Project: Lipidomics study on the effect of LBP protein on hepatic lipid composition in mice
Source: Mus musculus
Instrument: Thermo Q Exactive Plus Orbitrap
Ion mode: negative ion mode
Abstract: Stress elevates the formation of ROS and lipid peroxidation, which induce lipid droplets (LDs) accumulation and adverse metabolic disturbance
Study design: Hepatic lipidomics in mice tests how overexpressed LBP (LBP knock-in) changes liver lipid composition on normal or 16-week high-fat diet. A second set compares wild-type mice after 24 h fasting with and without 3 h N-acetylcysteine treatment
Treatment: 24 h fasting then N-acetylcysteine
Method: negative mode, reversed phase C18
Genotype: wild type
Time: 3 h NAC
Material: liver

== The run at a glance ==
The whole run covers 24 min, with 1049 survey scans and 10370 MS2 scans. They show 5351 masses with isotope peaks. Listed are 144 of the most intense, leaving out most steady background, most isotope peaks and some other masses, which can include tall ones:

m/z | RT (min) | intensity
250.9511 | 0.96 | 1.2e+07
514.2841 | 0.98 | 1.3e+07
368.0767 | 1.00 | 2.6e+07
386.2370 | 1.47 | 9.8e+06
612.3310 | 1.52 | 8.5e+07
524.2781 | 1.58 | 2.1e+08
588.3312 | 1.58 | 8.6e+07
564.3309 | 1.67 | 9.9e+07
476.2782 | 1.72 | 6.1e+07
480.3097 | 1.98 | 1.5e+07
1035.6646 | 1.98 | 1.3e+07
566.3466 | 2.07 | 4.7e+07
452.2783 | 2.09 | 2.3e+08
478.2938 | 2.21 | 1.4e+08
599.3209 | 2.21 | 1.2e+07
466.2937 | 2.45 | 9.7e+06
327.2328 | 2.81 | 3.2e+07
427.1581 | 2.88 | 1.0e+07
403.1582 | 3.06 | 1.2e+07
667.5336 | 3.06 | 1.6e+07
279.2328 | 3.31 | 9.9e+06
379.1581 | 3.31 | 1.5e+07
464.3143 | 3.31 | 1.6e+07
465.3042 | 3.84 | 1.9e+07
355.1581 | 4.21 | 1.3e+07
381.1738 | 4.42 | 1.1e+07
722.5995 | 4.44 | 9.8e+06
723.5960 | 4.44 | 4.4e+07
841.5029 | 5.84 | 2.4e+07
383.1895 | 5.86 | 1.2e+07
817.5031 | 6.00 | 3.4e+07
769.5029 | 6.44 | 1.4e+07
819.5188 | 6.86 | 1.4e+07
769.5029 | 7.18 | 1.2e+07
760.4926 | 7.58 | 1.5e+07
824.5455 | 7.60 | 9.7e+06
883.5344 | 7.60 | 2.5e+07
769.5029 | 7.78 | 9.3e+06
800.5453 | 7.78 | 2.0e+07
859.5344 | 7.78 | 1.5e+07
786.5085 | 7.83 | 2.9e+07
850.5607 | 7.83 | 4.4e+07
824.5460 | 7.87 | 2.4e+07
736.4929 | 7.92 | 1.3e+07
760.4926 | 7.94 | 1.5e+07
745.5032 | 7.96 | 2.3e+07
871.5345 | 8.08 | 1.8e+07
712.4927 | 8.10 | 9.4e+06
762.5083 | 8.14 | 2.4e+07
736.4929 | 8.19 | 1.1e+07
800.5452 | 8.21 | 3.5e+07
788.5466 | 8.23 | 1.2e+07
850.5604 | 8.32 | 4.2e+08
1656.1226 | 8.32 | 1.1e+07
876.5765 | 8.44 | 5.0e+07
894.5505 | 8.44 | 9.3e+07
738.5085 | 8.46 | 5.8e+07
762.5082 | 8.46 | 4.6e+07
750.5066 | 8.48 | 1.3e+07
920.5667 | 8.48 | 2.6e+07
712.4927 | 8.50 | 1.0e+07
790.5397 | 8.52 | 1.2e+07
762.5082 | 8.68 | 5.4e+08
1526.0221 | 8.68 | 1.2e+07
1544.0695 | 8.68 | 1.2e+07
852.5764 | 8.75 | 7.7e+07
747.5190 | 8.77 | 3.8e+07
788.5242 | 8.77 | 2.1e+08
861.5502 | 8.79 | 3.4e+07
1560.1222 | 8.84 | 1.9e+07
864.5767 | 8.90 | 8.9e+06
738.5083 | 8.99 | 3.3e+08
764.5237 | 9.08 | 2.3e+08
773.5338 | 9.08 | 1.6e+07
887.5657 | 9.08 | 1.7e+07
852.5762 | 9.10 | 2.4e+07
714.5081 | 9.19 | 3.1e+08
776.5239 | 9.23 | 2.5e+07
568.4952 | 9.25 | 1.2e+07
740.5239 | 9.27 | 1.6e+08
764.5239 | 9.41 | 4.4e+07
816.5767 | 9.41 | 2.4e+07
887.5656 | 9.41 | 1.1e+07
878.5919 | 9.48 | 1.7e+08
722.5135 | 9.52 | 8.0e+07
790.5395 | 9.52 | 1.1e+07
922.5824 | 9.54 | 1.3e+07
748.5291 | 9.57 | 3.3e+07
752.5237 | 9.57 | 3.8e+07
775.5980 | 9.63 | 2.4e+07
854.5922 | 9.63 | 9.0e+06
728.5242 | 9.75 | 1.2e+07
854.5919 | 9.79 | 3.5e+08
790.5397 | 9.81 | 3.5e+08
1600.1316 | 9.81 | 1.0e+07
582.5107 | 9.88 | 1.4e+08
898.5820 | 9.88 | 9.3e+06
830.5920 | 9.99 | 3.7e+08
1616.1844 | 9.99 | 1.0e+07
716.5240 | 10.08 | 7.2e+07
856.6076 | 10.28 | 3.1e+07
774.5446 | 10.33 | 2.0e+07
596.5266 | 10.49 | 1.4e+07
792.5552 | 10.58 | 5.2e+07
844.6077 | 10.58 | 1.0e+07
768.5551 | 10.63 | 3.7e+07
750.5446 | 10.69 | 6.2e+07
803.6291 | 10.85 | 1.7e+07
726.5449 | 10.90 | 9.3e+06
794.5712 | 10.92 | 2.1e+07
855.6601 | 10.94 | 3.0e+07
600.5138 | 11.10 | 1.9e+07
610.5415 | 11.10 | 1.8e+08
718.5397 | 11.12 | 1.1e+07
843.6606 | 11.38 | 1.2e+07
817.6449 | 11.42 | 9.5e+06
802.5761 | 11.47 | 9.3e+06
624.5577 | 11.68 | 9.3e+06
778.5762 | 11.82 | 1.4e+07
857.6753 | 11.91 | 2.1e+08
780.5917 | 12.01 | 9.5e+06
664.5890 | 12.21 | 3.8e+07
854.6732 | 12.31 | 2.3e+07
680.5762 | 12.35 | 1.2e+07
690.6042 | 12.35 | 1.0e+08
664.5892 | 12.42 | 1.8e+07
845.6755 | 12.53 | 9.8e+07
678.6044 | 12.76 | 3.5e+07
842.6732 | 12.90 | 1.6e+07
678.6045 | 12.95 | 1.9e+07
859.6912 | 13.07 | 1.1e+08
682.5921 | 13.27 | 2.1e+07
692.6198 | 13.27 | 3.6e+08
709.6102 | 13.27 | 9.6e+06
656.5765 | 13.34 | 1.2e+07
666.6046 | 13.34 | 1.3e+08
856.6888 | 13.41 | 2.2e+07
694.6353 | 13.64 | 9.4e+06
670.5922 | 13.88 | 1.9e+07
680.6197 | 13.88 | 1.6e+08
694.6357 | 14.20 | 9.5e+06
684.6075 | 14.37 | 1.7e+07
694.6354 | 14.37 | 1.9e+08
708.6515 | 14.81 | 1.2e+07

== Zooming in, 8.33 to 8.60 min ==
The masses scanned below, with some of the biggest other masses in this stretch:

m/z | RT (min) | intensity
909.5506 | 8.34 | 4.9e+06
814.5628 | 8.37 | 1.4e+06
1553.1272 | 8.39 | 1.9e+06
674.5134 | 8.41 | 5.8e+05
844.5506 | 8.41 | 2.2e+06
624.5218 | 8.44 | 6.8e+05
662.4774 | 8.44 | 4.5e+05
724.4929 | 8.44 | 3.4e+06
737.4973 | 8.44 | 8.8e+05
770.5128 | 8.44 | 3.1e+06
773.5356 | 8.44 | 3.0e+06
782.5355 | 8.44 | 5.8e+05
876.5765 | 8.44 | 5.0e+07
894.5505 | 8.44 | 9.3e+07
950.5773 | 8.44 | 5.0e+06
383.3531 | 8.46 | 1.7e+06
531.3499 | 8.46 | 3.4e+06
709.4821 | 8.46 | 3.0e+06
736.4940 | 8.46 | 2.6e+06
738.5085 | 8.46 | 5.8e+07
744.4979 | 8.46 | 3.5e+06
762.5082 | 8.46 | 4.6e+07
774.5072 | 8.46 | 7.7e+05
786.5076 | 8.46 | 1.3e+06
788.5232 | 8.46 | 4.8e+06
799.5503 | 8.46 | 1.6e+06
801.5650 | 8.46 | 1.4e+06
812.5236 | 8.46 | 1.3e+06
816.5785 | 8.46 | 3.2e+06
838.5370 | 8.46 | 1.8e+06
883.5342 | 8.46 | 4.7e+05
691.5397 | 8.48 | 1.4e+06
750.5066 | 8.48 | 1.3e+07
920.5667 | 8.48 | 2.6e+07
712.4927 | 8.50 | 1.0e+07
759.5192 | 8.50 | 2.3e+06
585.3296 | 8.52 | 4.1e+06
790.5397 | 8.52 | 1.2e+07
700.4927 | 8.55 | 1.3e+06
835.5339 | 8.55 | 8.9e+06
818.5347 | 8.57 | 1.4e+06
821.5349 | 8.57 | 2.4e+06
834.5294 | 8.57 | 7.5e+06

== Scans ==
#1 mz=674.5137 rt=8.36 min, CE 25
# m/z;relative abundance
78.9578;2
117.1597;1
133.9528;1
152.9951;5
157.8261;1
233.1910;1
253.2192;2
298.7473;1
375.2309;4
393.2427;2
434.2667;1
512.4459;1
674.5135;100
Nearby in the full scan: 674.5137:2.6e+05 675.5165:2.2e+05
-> Tentative composition C37H73NO7P-.
Possible structures for C37H74NO7P [M-H]- (probability):
  CCCCCCCCCCCCCCC=COCC(O)COP(=O)(O)OCCNC(=O)CCCCCCCCCCCCCCC (0.13)
  CCCCCCCCC=CCCCCCCCC(=O)NCCOP(=O)(O)OCC(O)COCCCCCCCCCCCCCC (0.05)
  CCCCCCC=CCCCCCCCCCC(=O)NCCOP(=O)(O)OCC(O)COCCCCCCCCCCCCCC (0.04)
  none of these (0.78)
Peaks:
  674.5135 precursor
  512.4459 C34H58NO2-
  434.2667 C21H41NO6P-
  375.2309 C19H36O5P-
  233.1910 C16H25O-
  152.9951 C3H6O5P-

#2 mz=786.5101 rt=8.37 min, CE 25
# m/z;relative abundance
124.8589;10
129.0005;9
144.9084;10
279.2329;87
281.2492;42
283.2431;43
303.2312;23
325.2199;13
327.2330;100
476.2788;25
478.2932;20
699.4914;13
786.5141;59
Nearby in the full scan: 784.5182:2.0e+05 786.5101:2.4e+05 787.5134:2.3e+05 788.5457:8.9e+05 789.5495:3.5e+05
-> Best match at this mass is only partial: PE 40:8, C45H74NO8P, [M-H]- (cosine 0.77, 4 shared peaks). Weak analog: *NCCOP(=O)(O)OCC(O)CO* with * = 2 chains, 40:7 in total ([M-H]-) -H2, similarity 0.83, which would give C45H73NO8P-.

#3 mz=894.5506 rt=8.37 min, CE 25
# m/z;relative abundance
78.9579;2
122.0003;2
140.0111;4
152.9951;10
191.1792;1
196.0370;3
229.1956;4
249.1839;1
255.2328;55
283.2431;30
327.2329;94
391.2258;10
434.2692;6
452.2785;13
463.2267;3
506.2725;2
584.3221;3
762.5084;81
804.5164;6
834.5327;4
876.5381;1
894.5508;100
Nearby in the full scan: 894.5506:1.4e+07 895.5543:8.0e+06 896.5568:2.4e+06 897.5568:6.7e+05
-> C48H81NO12P-; most likely C48H82NO12P as [M-H]-. No structure assigned. Class: Glycerophospholipids.
Peaks:
  894.5508 precursor
  804.5164 C45H75NO9P- loss of C3H6O3
  762.5084 C43H73NO8P- loss of C5H8O4
  452.2785 C21H43NO7P-
  434.2692 C28H36NO3-
  391.2258 C19H36O6P-
  327.2329 C22H31O2-
  283.2431 C21H31-
  255.2328 C16H31O2-
  229.1956 C17H25-
  152.9951 C3H6O5P-
  140.0111 C2H7NO4P-

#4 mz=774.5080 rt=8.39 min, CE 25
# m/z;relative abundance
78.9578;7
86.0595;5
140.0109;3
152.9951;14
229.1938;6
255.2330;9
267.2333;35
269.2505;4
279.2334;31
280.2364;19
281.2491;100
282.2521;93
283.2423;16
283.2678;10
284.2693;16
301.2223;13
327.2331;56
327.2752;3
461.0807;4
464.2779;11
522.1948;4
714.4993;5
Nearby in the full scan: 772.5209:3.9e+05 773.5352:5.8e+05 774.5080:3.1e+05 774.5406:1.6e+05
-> Lipid: PE 17:1_22:6 (C44H74NO8P, [M-H]-).
Peaks:
  464.2779 C22H43NO7P-
  327.2331 C22H31O2-
  283.2423 C21H31-
  281.2491 C18H33O2-
  279.2334 C18H31O2-
  267.2333 C17H31O2-
  255.2330 C16H31O2-
  152.9951 C3H6O5P-

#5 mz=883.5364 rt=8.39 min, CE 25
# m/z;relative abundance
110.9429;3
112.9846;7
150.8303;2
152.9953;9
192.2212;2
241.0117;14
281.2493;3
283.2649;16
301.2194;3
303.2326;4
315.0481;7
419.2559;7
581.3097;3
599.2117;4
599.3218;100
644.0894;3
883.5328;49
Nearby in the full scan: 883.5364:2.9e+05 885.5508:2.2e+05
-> Composition C47H80O13P-; not identified further.

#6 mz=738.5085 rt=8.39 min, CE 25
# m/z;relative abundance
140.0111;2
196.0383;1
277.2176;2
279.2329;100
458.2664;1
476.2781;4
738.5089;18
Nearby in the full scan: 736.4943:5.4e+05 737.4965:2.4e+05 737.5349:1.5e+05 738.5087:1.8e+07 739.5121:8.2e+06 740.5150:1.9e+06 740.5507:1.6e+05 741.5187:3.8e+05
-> The fragments point to phosphatidylethanolamine: PE 18:2_18:2, C41H74NO8P, [M-H]-. Chain lengths come from the fragments; sn-positions and double-bond positions are open.
Peaks:
  738.5089 precursor
  279.2329 C18H31O2-

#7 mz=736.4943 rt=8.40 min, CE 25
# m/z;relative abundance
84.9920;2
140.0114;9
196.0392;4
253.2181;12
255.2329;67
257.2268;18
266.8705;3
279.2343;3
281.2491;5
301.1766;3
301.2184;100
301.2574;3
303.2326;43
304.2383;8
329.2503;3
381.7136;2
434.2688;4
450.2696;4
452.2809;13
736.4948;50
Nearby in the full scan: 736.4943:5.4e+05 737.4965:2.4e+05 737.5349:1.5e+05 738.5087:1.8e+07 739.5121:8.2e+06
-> Level 3: PE 16:0_20:5 | C41H72NO8P | [M-H]-.
Peaks:
  736.4948 precursor
  303.2326 C20H31O2-
  281.2491 C18H33O2-
  257.2268 C19H29-
  255.2329 C16H31O2-
  140.0114 C2H7NO4P-

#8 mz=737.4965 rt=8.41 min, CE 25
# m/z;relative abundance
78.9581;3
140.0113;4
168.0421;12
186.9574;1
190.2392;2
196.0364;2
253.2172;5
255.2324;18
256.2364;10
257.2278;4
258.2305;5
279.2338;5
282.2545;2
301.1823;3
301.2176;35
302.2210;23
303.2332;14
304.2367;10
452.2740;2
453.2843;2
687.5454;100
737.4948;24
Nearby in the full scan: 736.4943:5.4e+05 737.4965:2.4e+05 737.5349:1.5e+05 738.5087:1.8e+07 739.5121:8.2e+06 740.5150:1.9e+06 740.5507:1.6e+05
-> Composition C41H71NO8P-; not identified further. The selected precursor is its M+1 isotope peak.

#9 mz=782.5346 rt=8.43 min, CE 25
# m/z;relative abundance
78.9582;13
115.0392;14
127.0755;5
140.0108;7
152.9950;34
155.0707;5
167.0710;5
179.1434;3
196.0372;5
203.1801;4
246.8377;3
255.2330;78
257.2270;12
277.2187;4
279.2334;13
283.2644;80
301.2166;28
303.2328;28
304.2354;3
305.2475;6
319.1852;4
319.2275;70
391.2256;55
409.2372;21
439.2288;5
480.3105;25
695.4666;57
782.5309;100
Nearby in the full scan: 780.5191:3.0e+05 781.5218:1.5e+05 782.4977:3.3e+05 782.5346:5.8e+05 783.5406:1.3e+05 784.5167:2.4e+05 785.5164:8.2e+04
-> C43H77NO9P-; most likely C43H78NO9P as [M-H]-. No structure assigned. Class: Glycerophospholipids.
Peaks:
  782.5309 precursor
  695.4666 C39H68O8P- loss of C4H9NO
  480.3105 C23H47NO7P-
  409.2372 C26H33O4-
  391.2256 C19H36O6P-
  319.2275 C20H31O3-
  305.2475 C20H33O2-
  303.2328 C20H31O2-
  301.2166 C20H29O2-
  283.2644 C18H35O2-
  279.2334 C18H31O2-
  257.2270 C19H29-
  255.2330 C16H31O2-
  203.1801 C15H23-
  196.0372 C5H11NO5P-
  179.1434 C12H19O-
  167.0710 C9H11O3-
  155.0707 C8H11O3-
  152.9950 C3H6O5P-
  140.0108 C2H7NO4P-
  127.0755 C7H11O2-
  115.0392 C5H7O3-
  78.9582 O3P-

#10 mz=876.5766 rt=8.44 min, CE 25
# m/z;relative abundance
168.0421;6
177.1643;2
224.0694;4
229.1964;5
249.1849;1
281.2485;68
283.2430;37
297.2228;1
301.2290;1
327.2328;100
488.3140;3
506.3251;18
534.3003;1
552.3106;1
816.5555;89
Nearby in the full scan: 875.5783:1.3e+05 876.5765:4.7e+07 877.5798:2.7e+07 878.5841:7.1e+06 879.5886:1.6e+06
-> Fragments are those of a phosphatidylcholine. Mass fits PC 18:1_22:6, C48H82NO8P, as [M+HCOO]-.
Peaks:
  816.5555 C47H79NO8P- loss of C2H4O2
  506.3251 C25H49NO7P-
  327.2328 C22H31O2-
  283.2430 C21H31-
  281.2485 C18H33O2-
  229.1964 C17H25-
  168.0421 C4H11NO4P-

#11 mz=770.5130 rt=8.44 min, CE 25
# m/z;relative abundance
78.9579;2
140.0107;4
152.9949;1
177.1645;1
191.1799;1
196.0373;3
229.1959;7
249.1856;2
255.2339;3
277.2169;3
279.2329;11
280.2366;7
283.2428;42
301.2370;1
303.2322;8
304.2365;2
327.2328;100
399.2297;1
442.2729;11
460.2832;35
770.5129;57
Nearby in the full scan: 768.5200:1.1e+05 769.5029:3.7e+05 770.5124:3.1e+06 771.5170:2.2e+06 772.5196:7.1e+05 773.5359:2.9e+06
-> C45H73NO7P-; most likely C45H74NO7P as [M-H]-. No structure assigned.
Peaks:
  770.5129 precursor
  460.2832 C23H43NO6P-
  442.2729 C23H41NO5P-
  327.2328 C22H31O2-
  303.2322 C20H31O2-
  283.2428 C21H31-
  279.2329 C18H31O2-
  229.1959 C17H25-

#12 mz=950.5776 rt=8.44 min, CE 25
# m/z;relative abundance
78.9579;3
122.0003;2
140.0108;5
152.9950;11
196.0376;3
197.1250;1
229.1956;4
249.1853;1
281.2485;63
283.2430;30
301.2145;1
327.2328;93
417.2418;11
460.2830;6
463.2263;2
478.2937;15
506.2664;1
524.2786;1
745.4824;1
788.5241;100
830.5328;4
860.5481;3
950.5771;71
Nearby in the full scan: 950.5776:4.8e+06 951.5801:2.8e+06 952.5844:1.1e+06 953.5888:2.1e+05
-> Tentatively CCC=CCC=CCC=CCC=CCC=CCC=CCCC(=O)OC(COC(=O)CCCCCCCC=CCCCCCCCC)COP(=O)(O)OCCNCC1(O)OCC(O)C(O)C1O or a related isomer (C51H86NO13P, [M-H]-). Class: Glycerophospholipids.
Possible structures for C51H86NO13P [M-H]- (probability):
  CCC=CCC=CCC=CCC=CCC=CCC=CCCC(=O)OC(COC(=O)CCCCCCCC=CCCCCCCCC)COP(=O)(O)OCCNCC1(O)OCC(O)C(O)C1O (0.24)
  CCC=CCC=CCC=CCC=CCC=CCC=CCCC(=O)OCC(COP(=O)(O)OCCNCC1(O)OCC(O)C(O)C1O)OC(=O)CCCCCCCC=CCCCCCCCC (0.18)
  none of these (0.58)
Peaks:
  950.5771 precursor
  830.5328 C47H77NO9P- loss of C4H8O4
  788.5241 C45H75NO8P- loss of C6H10O5
  478.2937 C23H45NO7P-
  460.2830 C23H43NO6P-
  417.2418 C21H38O6P-
  327.2328 C22H31O2-
  283.2430 C21H31-
  281.2485 C18H33O2-
  229.1956 C17H25-
  152.9950 C3H6O5P-
  140.0108 C2H7NO4P-

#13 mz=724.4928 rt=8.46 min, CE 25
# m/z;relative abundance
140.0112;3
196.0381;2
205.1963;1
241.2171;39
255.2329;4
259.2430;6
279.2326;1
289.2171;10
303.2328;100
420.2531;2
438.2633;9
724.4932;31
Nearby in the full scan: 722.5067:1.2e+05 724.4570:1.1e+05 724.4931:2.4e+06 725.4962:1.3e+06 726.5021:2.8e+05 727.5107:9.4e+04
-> Fragments are those of a phosphatidylethanolamine. Mass fits PE 15:0_20:4, C40H72NO8P, as [M-H]-.
Peaks:
  724.4932 precursor
  438.2633 C20H41NO7P-
  303.2328 C20H31O2-
  289.2171 C19H29O2-
  259.2430 C19H31-
  255.2329 C16H31O2-
  241.2171 C15H29O2-

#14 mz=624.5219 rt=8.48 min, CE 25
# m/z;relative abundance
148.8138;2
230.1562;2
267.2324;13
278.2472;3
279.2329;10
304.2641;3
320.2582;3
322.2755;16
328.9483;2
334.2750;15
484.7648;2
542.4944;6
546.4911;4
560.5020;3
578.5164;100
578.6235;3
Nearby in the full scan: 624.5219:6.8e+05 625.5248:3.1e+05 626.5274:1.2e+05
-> Composition C37H70NO6-; not identified further.
Peaks:
  578.5164 C36H68NO4- loss of CH2O2
  542.4944 C36H64NO2-
  334.2750 C21H36NO2-
  322.2755 C20H36NO2-
  279.2329 C18H31O2-
  267.2324 C17H31O2-

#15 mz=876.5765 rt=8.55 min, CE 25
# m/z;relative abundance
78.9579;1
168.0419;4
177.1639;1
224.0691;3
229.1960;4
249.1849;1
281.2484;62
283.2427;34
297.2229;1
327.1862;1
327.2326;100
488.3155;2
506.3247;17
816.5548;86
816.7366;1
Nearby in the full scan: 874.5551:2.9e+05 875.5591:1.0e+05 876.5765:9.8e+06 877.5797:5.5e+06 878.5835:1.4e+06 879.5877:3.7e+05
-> [M+HCOO]- of PC 18:1_22:6, C48H82NO8P (rule-based lipid annotation).
Peaks:
  816.5548 C47H79NO8P- loss of C2H4O2
  506.3247 C25H49NO7P-
  327.2326 C22H31O2-
  283.2427 C21H31-
  281.2484 C18H33O2-
  229.1960 C17H25-

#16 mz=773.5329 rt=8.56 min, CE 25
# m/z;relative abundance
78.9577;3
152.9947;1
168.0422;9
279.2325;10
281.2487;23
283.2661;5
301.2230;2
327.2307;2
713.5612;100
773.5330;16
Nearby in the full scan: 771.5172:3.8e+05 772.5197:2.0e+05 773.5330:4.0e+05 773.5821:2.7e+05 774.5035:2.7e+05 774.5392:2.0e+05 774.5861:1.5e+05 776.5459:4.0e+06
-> Fragments are those of a phosphatidylglycerol (or its isomer BMP). Mass fits PG 18:1_18:1, C42H79O10P, as [M-H]-.
Peaks:
  773.5330 precursor
  281.2487 C18H33O2-
  279.2325 C18H31O2-

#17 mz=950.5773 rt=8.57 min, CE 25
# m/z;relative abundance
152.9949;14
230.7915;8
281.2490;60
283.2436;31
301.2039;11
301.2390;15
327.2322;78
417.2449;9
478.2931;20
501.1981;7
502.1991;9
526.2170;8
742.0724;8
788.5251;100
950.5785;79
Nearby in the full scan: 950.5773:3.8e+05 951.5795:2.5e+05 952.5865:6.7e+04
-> Tentatively CCC=CCC=CCC=CCC=CCC=CCC=CCCC(=O)OC(COC(=O)CCCCCCCC=CCCCCCCCC)COP(=O)(O)OCCNCC1(O)OCC(O)C(O)C1O or a related isomer (C51H86NO13P, [M-H]-). Class: Glycerophospholipids.
Possible structures for C51H86NO13P [M-H]- (probability):
  CCC=CCC=CCC=CCC=CCC=CCC=CCCC(=O)OC(COC(=O)CCCCCCCC=CCCCCCCCC)COP(=O)(O)OCCNCC1(O)OCC(O)C(O)C1O (0.24)
  CCC=CCC=CCC=CCC=CCC=CCC=CCCC(=O)OCC(COP(=O)(O)OCCNCC1(O)OCC(O)C(O)C1O)OC(=O)CCCCCCCC=CCCCCCCCC (0.18)
  none of these (0.58)
Peaks:
  950.5785 precursor
  788.5251 C45H75NO8P- loss of C6H10O5
  502.1991 C26H33NO7P-
  478.2931 C23H45NO7P-
  327.2322 C22H31O2-
  301.2390 C17H33O4-
  301.2039 C19H27NO2-•
  283.2436 C21H31-
  281.2490 C18H33O2-
  152.9949 C3H6O5P-

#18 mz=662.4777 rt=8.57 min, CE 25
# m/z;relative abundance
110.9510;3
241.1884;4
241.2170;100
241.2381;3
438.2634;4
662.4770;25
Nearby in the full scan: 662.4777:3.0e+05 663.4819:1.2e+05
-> Lipid PE 30:0 (C35H70NO8P, [M-H]-); chains and positions are not fixed. This scan alone may not settle the call.
Peaks:
  662.4770 precursor
  438.2634 C20H41NO7P-
  241.2170 C15H29O2-

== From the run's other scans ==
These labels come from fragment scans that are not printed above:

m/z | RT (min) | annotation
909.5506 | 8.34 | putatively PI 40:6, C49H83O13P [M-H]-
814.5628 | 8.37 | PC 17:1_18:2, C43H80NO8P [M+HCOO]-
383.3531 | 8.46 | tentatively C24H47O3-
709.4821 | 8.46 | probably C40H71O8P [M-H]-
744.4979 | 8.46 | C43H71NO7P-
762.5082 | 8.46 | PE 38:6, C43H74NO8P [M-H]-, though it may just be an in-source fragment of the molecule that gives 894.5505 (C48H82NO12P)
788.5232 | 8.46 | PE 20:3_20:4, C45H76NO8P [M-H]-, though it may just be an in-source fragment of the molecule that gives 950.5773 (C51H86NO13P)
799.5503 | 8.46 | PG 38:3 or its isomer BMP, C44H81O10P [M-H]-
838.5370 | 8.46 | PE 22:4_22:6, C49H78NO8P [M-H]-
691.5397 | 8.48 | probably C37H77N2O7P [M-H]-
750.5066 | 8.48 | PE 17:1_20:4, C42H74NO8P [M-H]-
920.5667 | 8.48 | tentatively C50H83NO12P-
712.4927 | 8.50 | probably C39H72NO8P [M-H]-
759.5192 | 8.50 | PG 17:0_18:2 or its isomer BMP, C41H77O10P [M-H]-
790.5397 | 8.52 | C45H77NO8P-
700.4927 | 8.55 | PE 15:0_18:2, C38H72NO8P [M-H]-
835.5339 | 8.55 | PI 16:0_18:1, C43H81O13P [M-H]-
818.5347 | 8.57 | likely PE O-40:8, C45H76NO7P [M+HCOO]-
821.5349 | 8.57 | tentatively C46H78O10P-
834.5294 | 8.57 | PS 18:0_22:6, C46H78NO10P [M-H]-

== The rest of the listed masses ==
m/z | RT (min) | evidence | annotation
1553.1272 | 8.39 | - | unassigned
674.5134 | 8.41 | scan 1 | tentatively C37H73NO7P-
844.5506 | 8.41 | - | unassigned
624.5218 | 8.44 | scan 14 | C37H70NO6-
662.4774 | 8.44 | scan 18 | likely PE 30:0, C35H70NO8P [M-H]-
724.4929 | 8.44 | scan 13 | PE 15:0_20:4, C40H72NO8P [M-H]-
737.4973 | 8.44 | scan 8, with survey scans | probably an isotope peak of 735.4974
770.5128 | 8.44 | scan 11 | probably C45H74NO7P [M-H]-
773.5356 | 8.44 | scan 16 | PG 18:1_18:1 or its isomer BMP, C42H79O10P [M-H]-
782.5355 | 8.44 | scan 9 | probably C43H78NO9P [M-H]-
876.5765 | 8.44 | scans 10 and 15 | PC 18:1_22:6, C48H82NO8P [M+HCOO]-
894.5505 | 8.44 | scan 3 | probably C48H82NO12P [M-H]-
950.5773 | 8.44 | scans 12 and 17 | tentatively CCC=CCC=CCC=CCC=CCC=CCC=CCCC(=O)OC(COC(=O)CCCCCCCC=CCCCCCCCC)COP(=O)(O)OCCNCC1(O)OCC(O)C(O)C1O or an isomer, C51H86NO13P [M-H]-
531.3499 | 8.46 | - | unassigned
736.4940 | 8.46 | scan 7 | PE 16:0_20:5, C41H72NO8P [M-H]-
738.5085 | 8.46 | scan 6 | PE 18:2_18:2, C41H74NO8P [M-H]-
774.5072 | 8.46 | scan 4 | PE 17:1_22:6, C44H74NO8P [M-H]-
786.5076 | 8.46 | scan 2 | unassigned
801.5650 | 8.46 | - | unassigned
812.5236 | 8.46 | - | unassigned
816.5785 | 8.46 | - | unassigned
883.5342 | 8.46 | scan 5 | probably C47H80O13P-
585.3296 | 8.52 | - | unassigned